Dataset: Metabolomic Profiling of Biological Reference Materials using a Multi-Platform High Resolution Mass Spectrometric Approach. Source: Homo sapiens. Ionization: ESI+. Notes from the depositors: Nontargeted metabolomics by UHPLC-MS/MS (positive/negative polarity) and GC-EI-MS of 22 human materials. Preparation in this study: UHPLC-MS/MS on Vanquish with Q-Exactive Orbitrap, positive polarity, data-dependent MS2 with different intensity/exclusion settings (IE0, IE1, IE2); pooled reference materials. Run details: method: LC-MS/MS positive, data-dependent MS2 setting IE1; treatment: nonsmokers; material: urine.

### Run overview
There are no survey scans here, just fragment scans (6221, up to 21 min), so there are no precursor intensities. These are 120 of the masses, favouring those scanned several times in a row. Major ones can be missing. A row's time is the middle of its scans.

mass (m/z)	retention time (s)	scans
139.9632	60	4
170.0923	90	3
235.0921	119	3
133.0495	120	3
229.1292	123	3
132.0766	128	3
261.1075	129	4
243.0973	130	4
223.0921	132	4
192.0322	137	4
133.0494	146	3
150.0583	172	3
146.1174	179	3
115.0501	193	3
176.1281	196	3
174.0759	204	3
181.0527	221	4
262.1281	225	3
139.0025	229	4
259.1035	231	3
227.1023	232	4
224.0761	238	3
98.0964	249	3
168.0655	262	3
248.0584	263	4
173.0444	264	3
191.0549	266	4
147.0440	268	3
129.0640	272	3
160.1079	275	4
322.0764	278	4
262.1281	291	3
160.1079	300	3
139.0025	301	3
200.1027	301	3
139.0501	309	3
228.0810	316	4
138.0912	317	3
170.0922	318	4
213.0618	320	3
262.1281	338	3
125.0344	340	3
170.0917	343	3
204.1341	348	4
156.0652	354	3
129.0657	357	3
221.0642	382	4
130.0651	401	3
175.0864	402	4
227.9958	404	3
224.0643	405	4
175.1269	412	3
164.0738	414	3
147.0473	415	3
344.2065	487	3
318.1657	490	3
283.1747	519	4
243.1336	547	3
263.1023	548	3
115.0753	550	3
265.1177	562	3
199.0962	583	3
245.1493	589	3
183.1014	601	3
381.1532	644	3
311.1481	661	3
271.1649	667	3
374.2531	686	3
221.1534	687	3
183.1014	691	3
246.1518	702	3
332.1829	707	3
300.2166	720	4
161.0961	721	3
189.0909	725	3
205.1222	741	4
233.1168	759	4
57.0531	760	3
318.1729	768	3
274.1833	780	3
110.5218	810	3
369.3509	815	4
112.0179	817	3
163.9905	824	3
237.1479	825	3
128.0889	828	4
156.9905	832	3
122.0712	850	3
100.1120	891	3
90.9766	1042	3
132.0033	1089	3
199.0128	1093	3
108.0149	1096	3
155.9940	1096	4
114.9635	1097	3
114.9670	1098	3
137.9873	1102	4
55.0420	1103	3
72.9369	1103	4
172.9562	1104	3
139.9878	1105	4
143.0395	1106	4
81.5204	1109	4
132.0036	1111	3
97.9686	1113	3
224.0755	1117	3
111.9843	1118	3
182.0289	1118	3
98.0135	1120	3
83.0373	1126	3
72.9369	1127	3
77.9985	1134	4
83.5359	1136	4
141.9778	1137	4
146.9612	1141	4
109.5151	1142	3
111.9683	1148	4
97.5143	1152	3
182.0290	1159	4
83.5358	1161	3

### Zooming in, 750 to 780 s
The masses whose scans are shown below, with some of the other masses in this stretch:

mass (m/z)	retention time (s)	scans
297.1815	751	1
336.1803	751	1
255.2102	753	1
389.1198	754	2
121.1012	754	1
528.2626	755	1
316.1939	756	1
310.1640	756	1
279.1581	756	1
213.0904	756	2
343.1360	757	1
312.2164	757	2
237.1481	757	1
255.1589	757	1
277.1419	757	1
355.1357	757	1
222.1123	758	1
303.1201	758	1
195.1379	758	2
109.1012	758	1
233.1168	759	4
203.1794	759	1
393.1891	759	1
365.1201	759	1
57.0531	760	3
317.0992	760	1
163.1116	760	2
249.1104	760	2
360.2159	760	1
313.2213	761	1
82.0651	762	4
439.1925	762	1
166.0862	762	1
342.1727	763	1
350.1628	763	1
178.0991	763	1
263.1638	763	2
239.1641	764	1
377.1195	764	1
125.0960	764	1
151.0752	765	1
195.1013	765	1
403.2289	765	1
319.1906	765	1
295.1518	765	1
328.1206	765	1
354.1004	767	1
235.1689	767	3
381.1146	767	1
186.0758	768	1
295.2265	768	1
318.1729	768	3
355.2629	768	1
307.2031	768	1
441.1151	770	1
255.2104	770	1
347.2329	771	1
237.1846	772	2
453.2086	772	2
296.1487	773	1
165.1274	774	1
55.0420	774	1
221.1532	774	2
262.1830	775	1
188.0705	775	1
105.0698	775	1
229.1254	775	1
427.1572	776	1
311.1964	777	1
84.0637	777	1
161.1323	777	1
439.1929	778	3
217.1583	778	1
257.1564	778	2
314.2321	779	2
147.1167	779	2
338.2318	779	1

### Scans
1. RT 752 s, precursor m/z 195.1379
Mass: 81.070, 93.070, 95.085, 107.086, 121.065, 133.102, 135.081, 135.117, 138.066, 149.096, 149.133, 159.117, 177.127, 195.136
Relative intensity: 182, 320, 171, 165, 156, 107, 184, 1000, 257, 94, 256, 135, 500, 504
Ion formula C12H19O2+; adduct and structure open. (p = 1.00) Likely class: Lactones.

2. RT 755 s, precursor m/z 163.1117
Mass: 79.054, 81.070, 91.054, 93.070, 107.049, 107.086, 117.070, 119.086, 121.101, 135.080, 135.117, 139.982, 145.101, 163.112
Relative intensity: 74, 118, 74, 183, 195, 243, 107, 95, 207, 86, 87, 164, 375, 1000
Ion formula C11H15O+; adduct and structure open. (p = 1.00)

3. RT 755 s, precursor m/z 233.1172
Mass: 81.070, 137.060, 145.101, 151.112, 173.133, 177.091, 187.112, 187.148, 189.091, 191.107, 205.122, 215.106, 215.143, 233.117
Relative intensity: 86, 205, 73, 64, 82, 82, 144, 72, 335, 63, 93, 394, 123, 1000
Ion formula C14H17O3+; adduct and structure open. (p = 1.00).
Candidates for C14H18O4 [M+H-H2O]+, with the chance of each:
delta-CEHC, Cc1cc(O)cc2c1OC(C)(CCC(=O)O)CC2, p=0.15
none of these, p=0.85

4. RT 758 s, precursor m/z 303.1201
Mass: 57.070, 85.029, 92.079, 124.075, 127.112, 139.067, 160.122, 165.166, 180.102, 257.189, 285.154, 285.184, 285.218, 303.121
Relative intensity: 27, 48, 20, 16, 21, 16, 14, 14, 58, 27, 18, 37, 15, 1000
Best ion formula, uncertain: C15H20NaO5+. This ion alone may not settle the call.

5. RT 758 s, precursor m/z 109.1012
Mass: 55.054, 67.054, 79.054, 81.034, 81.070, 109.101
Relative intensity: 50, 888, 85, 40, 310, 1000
Ion formula C8H13+; adduct and structure open. (p = 1.00)

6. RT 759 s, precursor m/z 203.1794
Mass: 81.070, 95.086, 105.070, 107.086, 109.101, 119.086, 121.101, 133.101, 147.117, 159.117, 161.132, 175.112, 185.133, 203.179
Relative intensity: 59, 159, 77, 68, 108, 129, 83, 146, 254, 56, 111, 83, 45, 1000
Ion formula C15H23+; adduct and structure open. (p = 1.00)

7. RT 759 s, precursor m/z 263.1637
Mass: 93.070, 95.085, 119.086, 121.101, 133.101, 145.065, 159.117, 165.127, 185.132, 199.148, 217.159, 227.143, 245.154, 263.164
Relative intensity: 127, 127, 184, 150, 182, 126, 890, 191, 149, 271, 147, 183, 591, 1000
Ion formula C16H23O3+; adduct and structure open. (p = 1.00)

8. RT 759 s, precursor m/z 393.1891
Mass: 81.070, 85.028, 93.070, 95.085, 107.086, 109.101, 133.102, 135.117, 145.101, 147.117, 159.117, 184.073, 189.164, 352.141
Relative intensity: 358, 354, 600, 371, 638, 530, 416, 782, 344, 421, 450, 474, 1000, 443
Low-mass fragments fit 159.117 C12H15+, 135.117 C10H15+, 109.101 C8H13+, 107.086 C8H11+, 93.070 C7H9+. Formula candidates: C21H29O7+, score 0.61. If right, neutral C21H28O7, [M+H]+.

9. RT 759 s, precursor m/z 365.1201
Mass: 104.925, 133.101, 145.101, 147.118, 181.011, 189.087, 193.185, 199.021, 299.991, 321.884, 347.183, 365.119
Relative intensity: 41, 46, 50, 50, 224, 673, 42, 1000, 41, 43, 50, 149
Best ion formula, uncertain: C16H22NaO8+. The call may need more than this one scan. (p = 0.53)

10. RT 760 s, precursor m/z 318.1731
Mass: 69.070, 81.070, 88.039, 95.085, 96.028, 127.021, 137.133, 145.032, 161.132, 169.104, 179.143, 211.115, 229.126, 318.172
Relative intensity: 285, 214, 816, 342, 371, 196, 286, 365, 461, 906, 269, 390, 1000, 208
C15H28NO4S+; most likely C15H27NO4S as [M+H]+. No structure assigned. (p = 0.73). Likely class: Carboxylic acids and derivatives.
Candidates for C15H27NO4S [M+H]+, with the chance of each:
CCCCCCC=CCC(CC(=O)O)SCC(N)C(=O)O (in silico), p=0.05
CCCCCCCC1CC(SCC(N)C(=O)O)CC(=O)O1 (in silico), p=0.05
none of these, p=0.90

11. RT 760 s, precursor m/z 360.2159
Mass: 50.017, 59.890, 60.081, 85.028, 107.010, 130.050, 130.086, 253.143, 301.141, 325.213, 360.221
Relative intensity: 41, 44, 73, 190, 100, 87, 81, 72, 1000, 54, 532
Low-mass fragments fit 130.086 C6H12NO2+, 130.050 C5H8NO3+, 85.028 C4H5O2+, 60.081 C3H10N+. Possible markers: 85.028 (the acylcarnitine marker).

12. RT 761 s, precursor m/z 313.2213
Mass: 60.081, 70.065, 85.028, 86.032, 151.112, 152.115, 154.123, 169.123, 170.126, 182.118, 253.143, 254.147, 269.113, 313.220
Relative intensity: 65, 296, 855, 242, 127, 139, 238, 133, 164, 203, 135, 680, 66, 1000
Best ion formula, uncertain: C17H30NO4+. What was isolated is the M+1 isotope of that ion. (p = 0.64)

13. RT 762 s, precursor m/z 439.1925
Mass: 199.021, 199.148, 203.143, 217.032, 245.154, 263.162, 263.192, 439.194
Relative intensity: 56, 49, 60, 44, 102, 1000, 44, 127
C20H32NaO9+; most likely C20H32O9 as [M+Na]+. No structure assigned. (p = 0.94)

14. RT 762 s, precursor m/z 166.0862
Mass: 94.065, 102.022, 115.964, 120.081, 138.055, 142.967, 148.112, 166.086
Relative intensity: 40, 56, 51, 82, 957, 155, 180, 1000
Neutral losses: C2H4 to 138.055. [M+H]+ of C9H11NO2, probably Phenylalanine, NC(Cc1ccccc1)C(=O)O. (p = 0.82). Likely class: Carboxylic acids and derivatives. A better scan would help confirm this.
Candidates for C9H11NO2 [M+H]+, with the chance of each:
Phenylalanine, NC(Cc1ccccc1)C(=O)O, p=0.82
none of these, p=0.18

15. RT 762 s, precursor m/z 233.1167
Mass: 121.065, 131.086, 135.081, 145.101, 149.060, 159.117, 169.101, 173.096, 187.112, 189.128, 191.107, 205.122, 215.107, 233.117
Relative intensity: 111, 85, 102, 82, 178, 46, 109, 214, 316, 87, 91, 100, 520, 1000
C14H17O3+; most likely C14H16O3 as [M+H]+. No structure assigned. (p = 0.73)

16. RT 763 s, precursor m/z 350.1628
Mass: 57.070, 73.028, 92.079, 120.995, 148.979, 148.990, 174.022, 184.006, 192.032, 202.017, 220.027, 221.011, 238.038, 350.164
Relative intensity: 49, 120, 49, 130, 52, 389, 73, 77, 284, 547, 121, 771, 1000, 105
C15H28NO6S+; most likely C15H27NO6S as [M+H]+. No structure assigned. (p = 0.95) Likely class: Carboxylic acids and derivatives.

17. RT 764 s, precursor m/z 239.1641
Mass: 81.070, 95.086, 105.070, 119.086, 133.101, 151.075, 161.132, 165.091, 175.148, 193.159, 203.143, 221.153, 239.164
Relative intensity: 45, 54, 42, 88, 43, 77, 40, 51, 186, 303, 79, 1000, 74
C14H23O3+; most likely C14H22O3 as [M+H]+. No structure assigned. (p = 0.97).
Candidates for C14H22O3 [M+H]+, with the chance of each:
3,4-Dimethyl-5-pentyl-2-furanpropanoic acid, CCCCCc1oc(CCC(=O)O)c(C)c1C, p=0.24
none of these, p=0.76

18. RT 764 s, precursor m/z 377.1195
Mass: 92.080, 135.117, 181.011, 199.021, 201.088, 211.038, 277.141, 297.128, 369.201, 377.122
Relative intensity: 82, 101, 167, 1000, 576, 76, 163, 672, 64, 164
Neutral losses: C6H8O6 to 201.088. Low-mass fragments fit 135.117 C10H15+.

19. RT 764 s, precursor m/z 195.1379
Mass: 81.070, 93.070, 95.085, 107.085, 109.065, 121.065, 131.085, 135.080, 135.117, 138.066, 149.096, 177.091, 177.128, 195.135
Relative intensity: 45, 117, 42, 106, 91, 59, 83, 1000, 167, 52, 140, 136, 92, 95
Ion formula C12H19O2+; adduct and structure open. (p = 1.00)

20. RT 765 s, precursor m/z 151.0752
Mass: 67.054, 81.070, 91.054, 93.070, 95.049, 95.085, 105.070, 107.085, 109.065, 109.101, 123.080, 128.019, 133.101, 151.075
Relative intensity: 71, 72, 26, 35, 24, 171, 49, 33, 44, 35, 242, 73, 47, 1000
Ion formula C9H11O2+; adduct and structure open. (p = 1.00)

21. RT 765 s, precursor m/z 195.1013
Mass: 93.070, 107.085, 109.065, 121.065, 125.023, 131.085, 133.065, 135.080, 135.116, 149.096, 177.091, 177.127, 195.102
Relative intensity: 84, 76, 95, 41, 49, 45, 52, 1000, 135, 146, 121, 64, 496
Ion formula C11H15O3+; adduct and structure open. (p = 1.00)

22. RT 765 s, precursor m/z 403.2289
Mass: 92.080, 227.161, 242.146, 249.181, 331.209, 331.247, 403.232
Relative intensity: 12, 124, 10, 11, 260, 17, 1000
No confident match or formula.

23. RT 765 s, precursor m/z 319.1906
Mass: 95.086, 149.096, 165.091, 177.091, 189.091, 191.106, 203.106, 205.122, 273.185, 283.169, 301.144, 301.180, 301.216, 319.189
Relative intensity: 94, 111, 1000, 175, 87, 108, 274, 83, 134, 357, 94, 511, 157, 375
Ion formula C19H27O4+; adduct and structure open. (p = 1.00)

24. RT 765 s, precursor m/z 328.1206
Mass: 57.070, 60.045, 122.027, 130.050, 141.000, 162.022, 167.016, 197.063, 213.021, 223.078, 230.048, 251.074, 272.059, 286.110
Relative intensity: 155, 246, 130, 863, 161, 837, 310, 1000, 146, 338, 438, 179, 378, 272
C15H22NO5S+; most likely C15H21NO5S as [M+H]+. No structure assigned. (p = 0.99). Likely class: Carboxylic acids and derivatives.
Candidates for C15H21NO5S [M+H]+, with the chance of each:
CC(=O)NC(CSc1cc(O)c(C(C)(C)C)cc1O)C(=O)O (in silico), p=0.09
CC(=O)NC(CSc1c(O)ccc(O)c1C(C)(C)C)C(=O)O (in silico), p=0.03
none of these, p=0.88

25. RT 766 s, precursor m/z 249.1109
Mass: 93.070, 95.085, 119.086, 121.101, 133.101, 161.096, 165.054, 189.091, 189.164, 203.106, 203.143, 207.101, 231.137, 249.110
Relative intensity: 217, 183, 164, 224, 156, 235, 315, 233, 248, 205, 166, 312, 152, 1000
Neutral losses: C2H2O to 207.101, CH2O2 to 203.106, C2H4O2 to 189.091. Low-mass fragments fit 161.096 C11H13O+, 121.101 C9H13+, 119.086 C9H11+, 95.085 C7H11+, 93.070 C7H9+.

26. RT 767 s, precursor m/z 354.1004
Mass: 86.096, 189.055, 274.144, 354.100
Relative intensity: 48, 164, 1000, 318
C16H20NO6S+; most likely C16H19NO6S as [M+H]+. No structure assigned. (p = 0.96).
Candidates for C16H19NO6S [M+H]+, with the chance of each:
O=C(C=CC=Cc1ccc(OS(=O)(=O)O)c(O)c1)N1CCCCC1 (in silico), p=0.08
O=C(C=CC=Cc1ccc(O)c(OS(=O)(=O)O)c1)N1CCCCC1 (in silico), p=0.07
none of these, p=0.85

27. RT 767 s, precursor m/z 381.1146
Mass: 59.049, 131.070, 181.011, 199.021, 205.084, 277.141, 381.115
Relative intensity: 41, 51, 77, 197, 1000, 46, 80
Neutral losses: C6H8O6 to 205.084. C16H22NaO9+; most likely C16H22O9 as [M+Na]+. No structure assigned. (p = 0.77)

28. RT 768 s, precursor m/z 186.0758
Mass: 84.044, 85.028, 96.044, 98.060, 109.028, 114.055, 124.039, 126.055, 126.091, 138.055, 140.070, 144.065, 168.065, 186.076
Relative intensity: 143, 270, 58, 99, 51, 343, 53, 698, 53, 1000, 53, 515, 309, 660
Ion formula C8H12NO4+; adduct and structure open. (p = 1.00) Likely class: Organooxygen compounds.

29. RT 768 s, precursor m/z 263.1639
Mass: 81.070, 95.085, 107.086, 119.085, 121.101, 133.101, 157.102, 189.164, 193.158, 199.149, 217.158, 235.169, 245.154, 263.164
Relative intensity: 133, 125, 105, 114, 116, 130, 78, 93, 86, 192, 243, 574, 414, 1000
Ion formula C16H23O3+; adduct and structure open. (p = 1.00)

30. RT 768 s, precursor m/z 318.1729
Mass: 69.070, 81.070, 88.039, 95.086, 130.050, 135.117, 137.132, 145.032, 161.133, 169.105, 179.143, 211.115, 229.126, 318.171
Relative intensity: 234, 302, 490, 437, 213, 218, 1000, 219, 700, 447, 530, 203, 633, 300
C15H28NO4S+; most likely C15H27NO4S as [M+H]+. No structure assigned. (p = 0.78). Likely class: Carboxylic acids and derivatives.
Candidates for C15H27NO4S [M+H]+, with the chance of each:
CCCCCC=CCCC(CC(=O)O)SCC(N)C(=O)O (in silico), p=0.11
none of these, p=0.89

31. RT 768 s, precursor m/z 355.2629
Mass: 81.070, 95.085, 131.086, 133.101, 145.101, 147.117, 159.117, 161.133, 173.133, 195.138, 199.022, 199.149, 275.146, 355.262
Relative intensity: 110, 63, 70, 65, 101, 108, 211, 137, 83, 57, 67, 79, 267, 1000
Ion formula C24H35O2+; adduct and structure open. (p = 1.00) Likely class: Steroids and steroid derivatives.

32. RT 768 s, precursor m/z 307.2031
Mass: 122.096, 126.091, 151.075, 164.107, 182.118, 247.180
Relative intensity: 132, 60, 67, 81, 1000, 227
Low-mass fragments fit 164.107 C10H14NO+, 151.075 C9H11O2+, 126.091 C7H12NO+, 122.096 C8H12N+.

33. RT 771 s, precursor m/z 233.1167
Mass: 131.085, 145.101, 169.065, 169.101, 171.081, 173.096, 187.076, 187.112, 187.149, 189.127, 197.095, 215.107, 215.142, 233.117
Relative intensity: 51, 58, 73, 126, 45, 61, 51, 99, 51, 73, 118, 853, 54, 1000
Ion formula C14H17O3+; adduct and structure open. (p = 1.00)

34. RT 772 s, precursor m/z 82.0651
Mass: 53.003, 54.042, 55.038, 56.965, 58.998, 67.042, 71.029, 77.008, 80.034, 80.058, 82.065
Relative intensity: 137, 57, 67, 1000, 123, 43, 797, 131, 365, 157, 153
Ion formula C5H8N+; adduct and structure open. Possibly formed in the source. Much of the strong signal is not assigned to this ion.

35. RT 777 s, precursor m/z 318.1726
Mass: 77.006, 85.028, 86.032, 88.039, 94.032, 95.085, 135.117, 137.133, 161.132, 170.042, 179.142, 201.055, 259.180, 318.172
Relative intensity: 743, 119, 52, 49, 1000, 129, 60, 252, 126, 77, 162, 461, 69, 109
C15H28NO4S+; most likely C15H27NO4S as [M+H]+. No structure assigned. A better scan would help confirm this. (p = 0.73)

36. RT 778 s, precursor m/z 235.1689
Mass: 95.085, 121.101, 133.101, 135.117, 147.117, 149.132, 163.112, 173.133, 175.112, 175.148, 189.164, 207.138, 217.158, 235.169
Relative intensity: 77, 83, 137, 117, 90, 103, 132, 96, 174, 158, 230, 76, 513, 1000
Ion formula C15H23O2+; adduct and structure open. (p = 1.00)

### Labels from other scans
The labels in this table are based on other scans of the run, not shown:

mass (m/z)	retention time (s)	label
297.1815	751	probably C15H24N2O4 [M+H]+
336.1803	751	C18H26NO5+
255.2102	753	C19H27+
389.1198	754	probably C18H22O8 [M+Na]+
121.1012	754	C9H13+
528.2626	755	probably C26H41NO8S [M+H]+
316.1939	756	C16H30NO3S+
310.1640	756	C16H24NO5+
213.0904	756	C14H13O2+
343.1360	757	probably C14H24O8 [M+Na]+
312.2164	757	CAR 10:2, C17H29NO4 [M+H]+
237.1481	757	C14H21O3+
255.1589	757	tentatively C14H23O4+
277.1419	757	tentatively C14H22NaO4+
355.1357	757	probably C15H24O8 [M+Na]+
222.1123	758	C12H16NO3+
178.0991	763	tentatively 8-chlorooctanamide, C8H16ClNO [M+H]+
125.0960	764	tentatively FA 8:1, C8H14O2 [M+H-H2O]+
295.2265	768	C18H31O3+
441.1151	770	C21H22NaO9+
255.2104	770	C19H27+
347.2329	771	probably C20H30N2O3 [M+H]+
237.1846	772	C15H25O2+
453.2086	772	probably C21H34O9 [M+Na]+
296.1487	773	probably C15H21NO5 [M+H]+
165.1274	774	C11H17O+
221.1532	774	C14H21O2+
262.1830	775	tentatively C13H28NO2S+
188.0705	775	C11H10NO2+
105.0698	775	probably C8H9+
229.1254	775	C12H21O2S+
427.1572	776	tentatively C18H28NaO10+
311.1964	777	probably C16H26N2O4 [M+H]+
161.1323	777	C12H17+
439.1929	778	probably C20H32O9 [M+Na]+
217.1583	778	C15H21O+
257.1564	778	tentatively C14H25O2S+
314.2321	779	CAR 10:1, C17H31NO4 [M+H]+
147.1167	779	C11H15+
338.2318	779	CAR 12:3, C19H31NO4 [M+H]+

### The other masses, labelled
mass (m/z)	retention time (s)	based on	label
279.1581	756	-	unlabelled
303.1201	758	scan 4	tentatively C15H20NaO5+
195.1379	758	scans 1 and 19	C12H19O2+
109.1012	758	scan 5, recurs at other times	C8H13+ (perhaps background, or a peak's tail)
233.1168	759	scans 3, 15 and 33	probably C14H16O3 [M+H]+
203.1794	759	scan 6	C15H23+
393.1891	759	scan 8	unlabelled
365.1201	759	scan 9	tentatively C16H22NaO8+
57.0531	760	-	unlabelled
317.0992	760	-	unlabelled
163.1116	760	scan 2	C11H15O+
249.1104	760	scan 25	unlabelled
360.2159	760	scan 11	unlabelled
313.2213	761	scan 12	perhaps an isotope peak of C17H30NO4+
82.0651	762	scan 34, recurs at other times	probably C5H8N+ (the spectrum may be mixed) (perhaps background, or a peak's tail)
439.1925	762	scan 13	probably C20H32O9 [M+Na]+
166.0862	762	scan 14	likely Phenylalanine, C9H11NO2 [M+H]+
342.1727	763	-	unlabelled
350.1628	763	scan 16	probably C15H27NO6S [M+H]+
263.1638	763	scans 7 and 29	C16H23O3+
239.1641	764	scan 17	probably C14H22O3 [M+H]+
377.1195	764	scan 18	unlabelled
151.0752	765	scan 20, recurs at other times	C9H11O2+ (perhaps background, or a peak's tail)
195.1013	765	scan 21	C11H15O3+
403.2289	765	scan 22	unlabelled
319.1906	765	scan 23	C19H27O4+
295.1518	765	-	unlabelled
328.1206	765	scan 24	probably C15H21NO5S [M+H]+
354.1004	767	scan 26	probably C16H19NO6S [M+H]+
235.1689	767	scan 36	C15H23O2+
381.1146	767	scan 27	probably C16H22O9 [M+Na]+
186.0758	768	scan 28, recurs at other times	C8H12NO4+ (perhaps background, or a peak's tail)
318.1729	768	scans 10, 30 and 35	probably C15H27NO4S [M+H]+
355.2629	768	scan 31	C24H35O2+
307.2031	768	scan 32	unlabelled
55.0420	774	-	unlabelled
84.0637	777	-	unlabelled